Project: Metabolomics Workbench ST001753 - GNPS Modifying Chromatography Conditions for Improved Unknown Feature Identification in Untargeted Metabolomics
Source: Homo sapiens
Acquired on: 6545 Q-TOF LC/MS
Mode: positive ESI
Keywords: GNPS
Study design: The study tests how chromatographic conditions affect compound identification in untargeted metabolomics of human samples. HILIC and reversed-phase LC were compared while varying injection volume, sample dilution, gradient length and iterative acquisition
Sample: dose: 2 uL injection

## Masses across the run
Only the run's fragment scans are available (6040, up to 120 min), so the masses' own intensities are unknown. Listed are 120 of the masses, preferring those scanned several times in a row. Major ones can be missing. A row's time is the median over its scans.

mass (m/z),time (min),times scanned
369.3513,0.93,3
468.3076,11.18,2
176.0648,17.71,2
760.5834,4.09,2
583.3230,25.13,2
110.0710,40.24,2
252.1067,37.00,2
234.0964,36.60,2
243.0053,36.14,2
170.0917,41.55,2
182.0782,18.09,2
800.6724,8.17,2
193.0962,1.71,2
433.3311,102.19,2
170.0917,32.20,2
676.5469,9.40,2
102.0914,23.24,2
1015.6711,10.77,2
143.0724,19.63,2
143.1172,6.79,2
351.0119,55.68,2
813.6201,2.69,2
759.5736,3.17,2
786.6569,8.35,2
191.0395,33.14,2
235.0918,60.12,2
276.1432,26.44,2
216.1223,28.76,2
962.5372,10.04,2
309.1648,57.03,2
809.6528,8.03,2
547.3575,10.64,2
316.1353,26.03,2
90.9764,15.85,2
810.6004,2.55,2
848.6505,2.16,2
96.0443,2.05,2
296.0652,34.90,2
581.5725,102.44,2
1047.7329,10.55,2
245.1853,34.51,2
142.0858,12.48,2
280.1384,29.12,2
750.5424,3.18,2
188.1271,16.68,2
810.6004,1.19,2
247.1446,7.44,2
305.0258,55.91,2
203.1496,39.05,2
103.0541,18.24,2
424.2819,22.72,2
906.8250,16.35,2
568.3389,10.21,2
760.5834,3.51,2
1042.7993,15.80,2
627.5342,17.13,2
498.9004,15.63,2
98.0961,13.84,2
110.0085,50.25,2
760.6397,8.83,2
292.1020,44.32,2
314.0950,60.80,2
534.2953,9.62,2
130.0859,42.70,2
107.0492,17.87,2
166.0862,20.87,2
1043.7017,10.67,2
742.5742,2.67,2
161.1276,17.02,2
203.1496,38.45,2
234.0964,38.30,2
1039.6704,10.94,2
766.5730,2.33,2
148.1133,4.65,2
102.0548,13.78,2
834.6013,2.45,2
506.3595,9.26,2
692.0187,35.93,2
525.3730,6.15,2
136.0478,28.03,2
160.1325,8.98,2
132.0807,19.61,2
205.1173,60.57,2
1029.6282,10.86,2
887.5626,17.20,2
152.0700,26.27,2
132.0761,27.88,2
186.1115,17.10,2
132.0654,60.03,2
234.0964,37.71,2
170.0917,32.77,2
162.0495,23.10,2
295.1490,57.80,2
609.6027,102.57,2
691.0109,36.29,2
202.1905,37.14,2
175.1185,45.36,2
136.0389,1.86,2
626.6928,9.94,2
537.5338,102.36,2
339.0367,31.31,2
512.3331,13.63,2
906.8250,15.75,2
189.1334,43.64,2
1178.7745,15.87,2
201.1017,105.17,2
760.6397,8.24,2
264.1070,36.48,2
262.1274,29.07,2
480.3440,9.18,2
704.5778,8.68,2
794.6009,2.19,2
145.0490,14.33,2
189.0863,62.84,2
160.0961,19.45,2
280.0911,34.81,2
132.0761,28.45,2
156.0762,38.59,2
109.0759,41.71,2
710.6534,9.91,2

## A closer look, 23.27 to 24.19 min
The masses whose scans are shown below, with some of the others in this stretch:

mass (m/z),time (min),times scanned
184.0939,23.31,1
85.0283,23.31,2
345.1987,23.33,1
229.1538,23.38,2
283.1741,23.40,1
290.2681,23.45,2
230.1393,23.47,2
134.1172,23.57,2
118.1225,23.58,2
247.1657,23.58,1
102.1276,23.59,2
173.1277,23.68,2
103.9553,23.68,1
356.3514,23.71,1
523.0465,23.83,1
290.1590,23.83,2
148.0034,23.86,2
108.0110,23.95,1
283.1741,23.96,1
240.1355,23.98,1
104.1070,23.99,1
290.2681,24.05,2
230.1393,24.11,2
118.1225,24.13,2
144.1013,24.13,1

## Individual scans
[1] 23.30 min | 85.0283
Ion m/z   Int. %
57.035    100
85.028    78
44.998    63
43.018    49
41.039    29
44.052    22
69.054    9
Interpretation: Losses from the precursor: C2H2O to 43.018, CO2 to 41.039. Ion C4H5O2+, likely [M+H]+ of C4H4O2; structure open. This scan alone may not settle the call. Estimated probability 0.89.

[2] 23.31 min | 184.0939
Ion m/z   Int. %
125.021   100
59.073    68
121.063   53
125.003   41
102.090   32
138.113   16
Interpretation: Losses from the precursor: C3H9N to 125.021. Likely Carnitine, C[N+](C)(C)CC(O)CC(=O)O (C7H15NO3, [M+Na]+). This scan alone may not settle the call. Estimated probability 0.83.
Structure candidates for C7H16NO3 [M+Na]+, most likely first:
- Carnitine, C[N+](C)(C)CC(O)CC(=O)O 83%
- something else 17%

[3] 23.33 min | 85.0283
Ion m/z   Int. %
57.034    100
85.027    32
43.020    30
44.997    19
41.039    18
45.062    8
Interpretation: Losses from the precursor: CO to 57.034, CO2 to 41.039. Ion C4H5O2+, likely [M+H]+ of C4H4O2; structure open. This scan alone may not settle the call. Estimated probability 0.89.

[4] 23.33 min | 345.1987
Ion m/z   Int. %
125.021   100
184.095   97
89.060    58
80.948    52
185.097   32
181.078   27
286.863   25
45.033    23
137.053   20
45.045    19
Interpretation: Elutes with scan 2, and the two masses fit one molecule, C7H15NO3, as [M+Na]+ there and [2M+Na]+ here. From this scan alone: Fragments with one fitting formula: 89.060 C4H9O2+, 45.033 C2H5O+. Often a marker: 89.060 (polyethylene glycol unit); isomers are possible.

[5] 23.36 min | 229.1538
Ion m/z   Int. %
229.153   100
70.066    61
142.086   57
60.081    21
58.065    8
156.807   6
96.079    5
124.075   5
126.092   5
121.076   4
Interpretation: Fragment formulas: 142.086 C7H12NO2+, 126.092 C7H12NO+, 124.075 C7H10NO+, 70.066 C4H8N+, 60.081 C3H10N+, 58.065 C3H8N+. Tentatively Tmap, CC(C(=O)N1CCCC1C(=O)[O-])[N+](C)(C)C (C11H21N2O3, [M]+). Estimated probability 0.69. Likely class: Carboxylic acids and derivatives.
Structure candidates for C11H20N2O3 [M]+, most likely first:
- Tmap, CC(C(=O)N1CCCC1C(=O)[O-])[N+](C)(C)C 69%
- something else 31%

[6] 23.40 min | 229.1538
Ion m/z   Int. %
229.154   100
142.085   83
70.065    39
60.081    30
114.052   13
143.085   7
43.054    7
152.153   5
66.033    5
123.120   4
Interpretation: Tentatively Tmap, CC(C(=O)N1CCCC1C(=O)[O-])[N+](C)(C)C (C11H21N2O3, [M]+). Estimated probability 0.69. Likely class: Carboxylic acids and derivatives.
Structure candidates for C11H20N2O3 [M]+, most likely first:
- Tmap, CC(C(=O)N1CCCC1C(=O)[O-])[N+](C)(C)C 69%
- something else 31%

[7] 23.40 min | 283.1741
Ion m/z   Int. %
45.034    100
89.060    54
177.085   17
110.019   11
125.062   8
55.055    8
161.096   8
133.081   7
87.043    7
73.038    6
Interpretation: Tentatively Hexaethylene glycol, OCCOCCOCCOCCOCCOCCO (C12H26O7, [M+H]+). Estimated probability 0.68. Likely class: Organooxygen compounds.
Structure candidates for C12H26O7 [M+H]+, most likely first:
- Hexaethylene glycol, OCCOCCOCCOCCOCCOCCO 68%
- something else 32%

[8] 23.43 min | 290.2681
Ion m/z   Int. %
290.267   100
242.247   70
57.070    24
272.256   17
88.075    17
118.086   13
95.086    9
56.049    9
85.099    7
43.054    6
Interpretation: Assigned product ions: 242.247 C15H32NO+, 57.070 C4H9+. Tentatively N,N-bis(2-hydroxyethyl)dodecan-1-amine oxide, CCCCCCCCCCCC[N+]([O-])(CCO)CCO or a related isomer (C16H35NO3, [M+H]+). Estimated probability 0.57. Likely class: Organonitrogen compounds.

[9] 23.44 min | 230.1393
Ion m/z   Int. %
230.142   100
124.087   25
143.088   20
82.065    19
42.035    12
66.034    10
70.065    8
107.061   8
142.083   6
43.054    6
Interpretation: Fragments with one fitting formula: 82.065 C5H8N+, 70.065 C4H8N+, 66.034 C4H4N+, 43.054 C3H7+, 42.035 C2H4N+. Often a marker: 70.065 (proline immonium); isomers are possible.

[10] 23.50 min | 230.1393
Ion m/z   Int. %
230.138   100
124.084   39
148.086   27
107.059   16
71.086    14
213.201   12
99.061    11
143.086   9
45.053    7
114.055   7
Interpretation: Composition C12H16N5+; not identified further. This scan alone may not settle the call.

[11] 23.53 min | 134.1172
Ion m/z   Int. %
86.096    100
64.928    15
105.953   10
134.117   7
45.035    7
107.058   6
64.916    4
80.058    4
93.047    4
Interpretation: Ion formula probably C6H16NO2+. This spectrum alone may not be enough to confirm it. Estimated probability 0.84.

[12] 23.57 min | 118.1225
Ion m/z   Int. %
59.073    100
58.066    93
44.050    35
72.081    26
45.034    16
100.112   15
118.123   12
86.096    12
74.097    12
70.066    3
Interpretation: Losses from the precursor: H2O to 100.112, CH4O to 86.096, C2H6O to 72.081. Assigned ions: 100.112 C6H14N+, 86.096 C5H12N+, 72.081 C4H10N+, 58.066 C3H8N+, 45.034 C2H5O+, 44.050 C2H6N+. Likely N,N-Diethylethanolamine, CCN(CC)CCO (C6H15NO, [M+H]+). Estimated probability 0.80. Likely class: Organonitrogen compounds.
Structure candidates for C6H15NO [M+H]+, most likely first:
- N,N-Diethylethanolamine, CCN(CC)CCO 80%
- something else 20%

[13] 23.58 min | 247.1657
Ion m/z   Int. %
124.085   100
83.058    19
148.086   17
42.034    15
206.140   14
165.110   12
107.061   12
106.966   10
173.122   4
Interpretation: Ion formula probably C12H19N6+. This ion alone may not settle the call. Much of the strong signal is not assigned to this ion.

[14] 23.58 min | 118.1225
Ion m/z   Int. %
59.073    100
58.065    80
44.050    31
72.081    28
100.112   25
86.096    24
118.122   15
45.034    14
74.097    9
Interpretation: Losses from the precursor: H2O to 100.112, CH4O to 86.096, C2H6O to 72.081. Fragments: 100.112 C6H14N+, 72.081 C4H10N+, 58.065 C3H8N+, 44.050 C2H6N+. Likely N,N-Diethylethanolamine, CCN(CC)CCO (C6H15NO, [M+H]+). Estimated probability 0.80. Likely class: Organonitrogen compounds.
Structure candidates for C6H15NO [M+H]+, most likely first:
- N,N-Diethylethanolamine, CCN(CC)CCO 80%
- something else 20%

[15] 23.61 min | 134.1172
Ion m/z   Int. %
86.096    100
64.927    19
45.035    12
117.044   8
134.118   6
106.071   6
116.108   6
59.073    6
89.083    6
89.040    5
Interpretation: Ion formula probably C6H16NO2+. This spectrum alone may not be enough to confirm it. Estimated probability 0.84.

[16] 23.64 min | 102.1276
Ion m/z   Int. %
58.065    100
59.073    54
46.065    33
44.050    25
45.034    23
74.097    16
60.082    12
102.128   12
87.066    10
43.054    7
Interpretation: Losses from the precursor: C2H4 to 74.097, C3H6 to 60.082, C4H8 to 46.065. Ion C6H16N+, likely [M+H]+ of C6H15N; structure open. Estimated probability 0.92. Likely class: Organonitrogen compounds. This scan alone may not settle the call.
Structure candidates for C6H15N [M+H]+, most likely first:
- hexylamine, CCCCCCN 34%
- something else 66%

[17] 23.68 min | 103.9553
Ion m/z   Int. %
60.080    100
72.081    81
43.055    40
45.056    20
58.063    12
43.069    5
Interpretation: No confident match or formula.

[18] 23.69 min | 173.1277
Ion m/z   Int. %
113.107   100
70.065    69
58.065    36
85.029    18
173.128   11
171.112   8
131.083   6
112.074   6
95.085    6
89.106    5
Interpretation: Ion C8H17N2O2+, likely [M+H]+ of C8H16N2O2; structure open. Estimated probability 0.97.
Structure candidates for C8H16N2O2 [M+H]+, most likely first:
- 2-(1,4-dimethylpiperazin-2-yl)acetic acid, CN1CCN(C)C(CC(=O)O)C1 41%
- something else 59%

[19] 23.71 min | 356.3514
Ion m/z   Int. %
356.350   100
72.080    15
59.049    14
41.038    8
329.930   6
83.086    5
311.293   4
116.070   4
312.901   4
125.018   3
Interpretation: Assigned ions: 72.080 C4H10N+, 59.049 C3H7O+, 41.038 C3H5+. Composition C22H46NO2+; not identified further. Estimated probability 0.92.

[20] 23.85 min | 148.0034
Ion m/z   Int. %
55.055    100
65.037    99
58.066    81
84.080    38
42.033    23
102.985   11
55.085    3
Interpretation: Composition C2H7NNaO3S+; not identified further. This ion alone may not settle the call. Much of the strong signal is not assigned to this ion.

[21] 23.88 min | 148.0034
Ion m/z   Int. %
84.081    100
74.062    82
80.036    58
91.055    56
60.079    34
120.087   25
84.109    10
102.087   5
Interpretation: Composition C2H7NNaO3S+; not identified further. This ion alone may not settle the call. Much of the strong signal is not assigned to this ion.

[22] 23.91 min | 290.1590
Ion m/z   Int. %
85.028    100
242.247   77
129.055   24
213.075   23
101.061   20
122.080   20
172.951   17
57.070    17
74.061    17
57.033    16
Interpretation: Assigned product ions: 129.055 C6H9O3+, 85.028 C4H5O2+. Level 3: CAR 6:1;O2 | C13H23NO6 | [M+H]+. Only the carbons, unsaturation and extra oxygens of the chain are known.

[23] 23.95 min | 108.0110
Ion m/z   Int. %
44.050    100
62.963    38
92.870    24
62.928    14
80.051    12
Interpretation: Ion formula probably C2H6NO2S+. Estimated probability 0.85.

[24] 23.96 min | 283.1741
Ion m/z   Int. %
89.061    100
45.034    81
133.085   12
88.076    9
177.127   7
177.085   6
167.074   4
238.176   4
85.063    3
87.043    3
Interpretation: Composition C12H27O7+; not identified further. This scan alone may not settle the call.

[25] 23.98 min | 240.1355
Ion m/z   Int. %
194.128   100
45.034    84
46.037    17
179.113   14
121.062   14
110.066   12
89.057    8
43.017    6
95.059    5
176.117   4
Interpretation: Fragments with one fitting formula: 45.034 C2H5O+, 43.017 C2H3O+.

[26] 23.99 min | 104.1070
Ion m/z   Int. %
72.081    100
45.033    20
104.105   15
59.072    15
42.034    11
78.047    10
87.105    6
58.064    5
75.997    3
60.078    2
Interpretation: Fragment formulas: 72.081 C4H10N+, 45.033 C2H5O+, 42.034 C2H4N+. Composition C5H14NO+; not identified further. Estimated probability 0.92.

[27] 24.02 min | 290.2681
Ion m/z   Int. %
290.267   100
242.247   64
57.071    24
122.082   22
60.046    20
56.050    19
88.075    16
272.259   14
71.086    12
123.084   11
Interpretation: Losses from the precursor: H2O to 272.259. Fragment formulas: 242.247 C15H32NO+, 122.082 C4H12NO3+, 56.050 C3H6N+. Tentatively N,N-bis(2-hydroxyethyl)dodecan-1-amine oxide, CCCCCCCCCCCC[N+]([O-])(CCO)CCO or a related isomer (C16H35NO3, [M+H]+). Estimated probability 0.64. Likely class: Organonitrogen compounds.

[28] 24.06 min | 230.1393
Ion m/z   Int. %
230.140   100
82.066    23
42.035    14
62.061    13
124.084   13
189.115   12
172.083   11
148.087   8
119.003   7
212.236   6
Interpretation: Composition C12H16N5+; not identified further. This scan alone may not settle the call.

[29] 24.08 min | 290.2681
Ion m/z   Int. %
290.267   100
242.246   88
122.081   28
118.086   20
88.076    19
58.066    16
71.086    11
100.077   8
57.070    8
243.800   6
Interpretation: Assigned ions: 122.081 C4H12NO3+, 118.086 C5H12NO2+. Composition C16H36NO3+; not identified further. Estimated probability 0.99. Likely class: Organonitrogen compounds.

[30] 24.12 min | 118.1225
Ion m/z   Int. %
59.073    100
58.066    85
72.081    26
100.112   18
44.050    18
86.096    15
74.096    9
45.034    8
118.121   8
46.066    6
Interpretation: Losses from the precursor: H2O to 100.112, CH4O to 86.096, C2H6O to 72.081. Assigned ions: 72.081 C4H10N+, 58.066 C3H8N+. Likely N,N-Diethylethanolamine, CCN(CC)CCO (C6H15NO, [M+H]+). Estimated probability 0.80. Likely class: Organonitrogen compounds.
Structure candidates for C6H15NO [M+H]+, most likely first:
- N,N-Diethylethanolamine, CCN(CC)CCO 80%
- something else 20%

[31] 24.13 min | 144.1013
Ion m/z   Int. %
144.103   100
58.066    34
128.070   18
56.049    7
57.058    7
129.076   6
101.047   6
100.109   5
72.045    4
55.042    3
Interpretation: Peaks explained: 128.070 C6H10NO2+, 58.066 C3H8N+, 56.049 C3H6N+. Composition C7H14NO2+; not identified further. Estimated probability 1.00.
Structure candidates for C7H14NO2 [M]+, most likely first:
- trimethyl-(2-oxooxolan-3-yl)azanium, C[N+](C)(C)C1CCOC1=O 36%
- methyl 1,1-dimethylazetidin-1-ium-2-carboxylate, COC(=O)C1CC[N+]1(C)C 7%
- 1,1-dimethylpyrrolidin-1-ium-3-carboxylic acid, C[N+]1(C)CCC(C(=O)O)C1 5%
- something else 52%

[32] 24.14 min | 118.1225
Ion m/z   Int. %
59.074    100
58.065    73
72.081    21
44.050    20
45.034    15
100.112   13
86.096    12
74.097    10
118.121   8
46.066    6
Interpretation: Losses from the precursor: H2O to 100.112, CH4O to 86.096, C2H6O to 72.081. Likely N,N-Diethylethanolamine, CCN(CC)CCO (C6H15NO, [M+H]+). Estimated probability 0.80. Likely class: Organonitrogen compounds.
Structure candidates for C6H15NO [M+H]+, most likely first:
- N,N-Diethylethanolamine, CCN(CC)CCO 80%
- something else 20%

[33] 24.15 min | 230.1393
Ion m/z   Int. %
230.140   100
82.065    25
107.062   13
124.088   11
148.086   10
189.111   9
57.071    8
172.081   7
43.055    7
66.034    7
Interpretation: Ion formula probably C12H16N5+. This scan alone may not settle the call. Estimated probability 0.90.

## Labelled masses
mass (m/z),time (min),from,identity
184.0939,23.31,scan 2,"likely Carnitine, C7H15NO3 [M+Na]+"
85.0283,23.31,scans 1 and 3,probably C4H4O2 [M+H]+
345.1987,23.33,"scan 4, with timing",probably [2M+Na]+ of the molecule that gives 184.0939 (likely Carnitine)
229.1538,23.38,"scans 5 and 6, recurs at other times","tentatively Tmap, C11H21N2O3 [M]+ (perhaps background, or a peak's tail)"
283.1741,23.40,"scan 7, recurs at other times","tentatively Hexaethylene glycol, C12H26O7 [M+H]+, usually a lab contaminant (perhaps background, or a peak's tail)"
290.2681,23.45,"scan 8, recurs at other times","tentatively N,N-bis(2-hydroxyethyl)dodecan-1-amine oxide or an isomer, C16H35NO3 [M+H]+, usually a lab contaminant (perhaps background, or a peak's tail)"
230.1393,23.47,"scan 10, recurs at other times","probably C12H16N5+ (perhaps background, or a peak's tail)"
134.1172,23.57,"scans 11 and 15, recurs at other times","tentatively C6H16NO2+ (perhaps background, or a peak's tail)"
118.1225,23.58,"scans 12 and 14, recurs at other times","likely N,N-Diethylethanolamine, C6H15NO [M+H]+, usually a lab contaminant (perhaps background, or a peak's tail)"
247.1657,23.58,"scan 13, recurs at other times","tentatively C12H19N6+ (the spectrum may be mixed) (perhaps background, or a peak's tail)"
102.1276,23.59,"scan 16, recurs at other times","probably C6H15N [M+H]+ (perhaps background, or a peak's tail)"
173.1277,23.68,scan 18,probably C8H16N2O2 [M+H]+
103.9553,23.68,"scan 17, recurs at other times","unassigned (perhaps background, or a peak's tail)"
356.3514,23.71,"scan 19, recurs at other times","C22H46NO2+ (perhaps background, or a peak's tail)"
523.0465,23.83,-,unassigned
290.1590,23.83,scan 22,"CAR 6:1;O2, C13H23NO6 [M+H]+"
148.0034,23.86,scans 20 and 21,probably C2H7NNaO3S+ (the spectrum may be mixed)
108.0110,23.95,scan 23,tentatively C2H6NO2S+
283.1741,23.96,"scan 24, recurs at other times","probably C12H27O7+ (perhaps background, or a peak's tail)"
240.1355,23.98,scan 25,unassigned
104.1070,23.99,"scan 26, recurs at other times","C5H14NO+ (perhaps background, or a peak's tail)"
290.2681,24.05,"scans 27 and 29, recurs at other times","tentatively N,N-bis(2-hydroxyethyl)dodecan-1-amine oxide or an isomer, C16H35NO3 [M+H]+, usually a lab contaminant (perhaps background, or a peak's tail)"
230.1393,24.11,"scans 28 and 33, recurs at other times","probably C12H16N5+ (perhaps background, or a peak's tail)"
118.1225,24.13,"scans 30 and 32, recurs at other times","likely N,N-Diethylethanolamine, C6H15NO [M+H]+, usually a lab contaminant (perhaps background, or a peak's tail)"
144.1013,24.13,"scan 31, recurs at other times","C7H14NO2+ (perhaps background, or a peak's tail)"

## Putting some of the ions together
- At 23.31 min, 2 masses probably come from one molecule, likely Carnitine (C7H15NO3): 184.0939 [M+Na]+ and 345.1987 [2M+Na]+.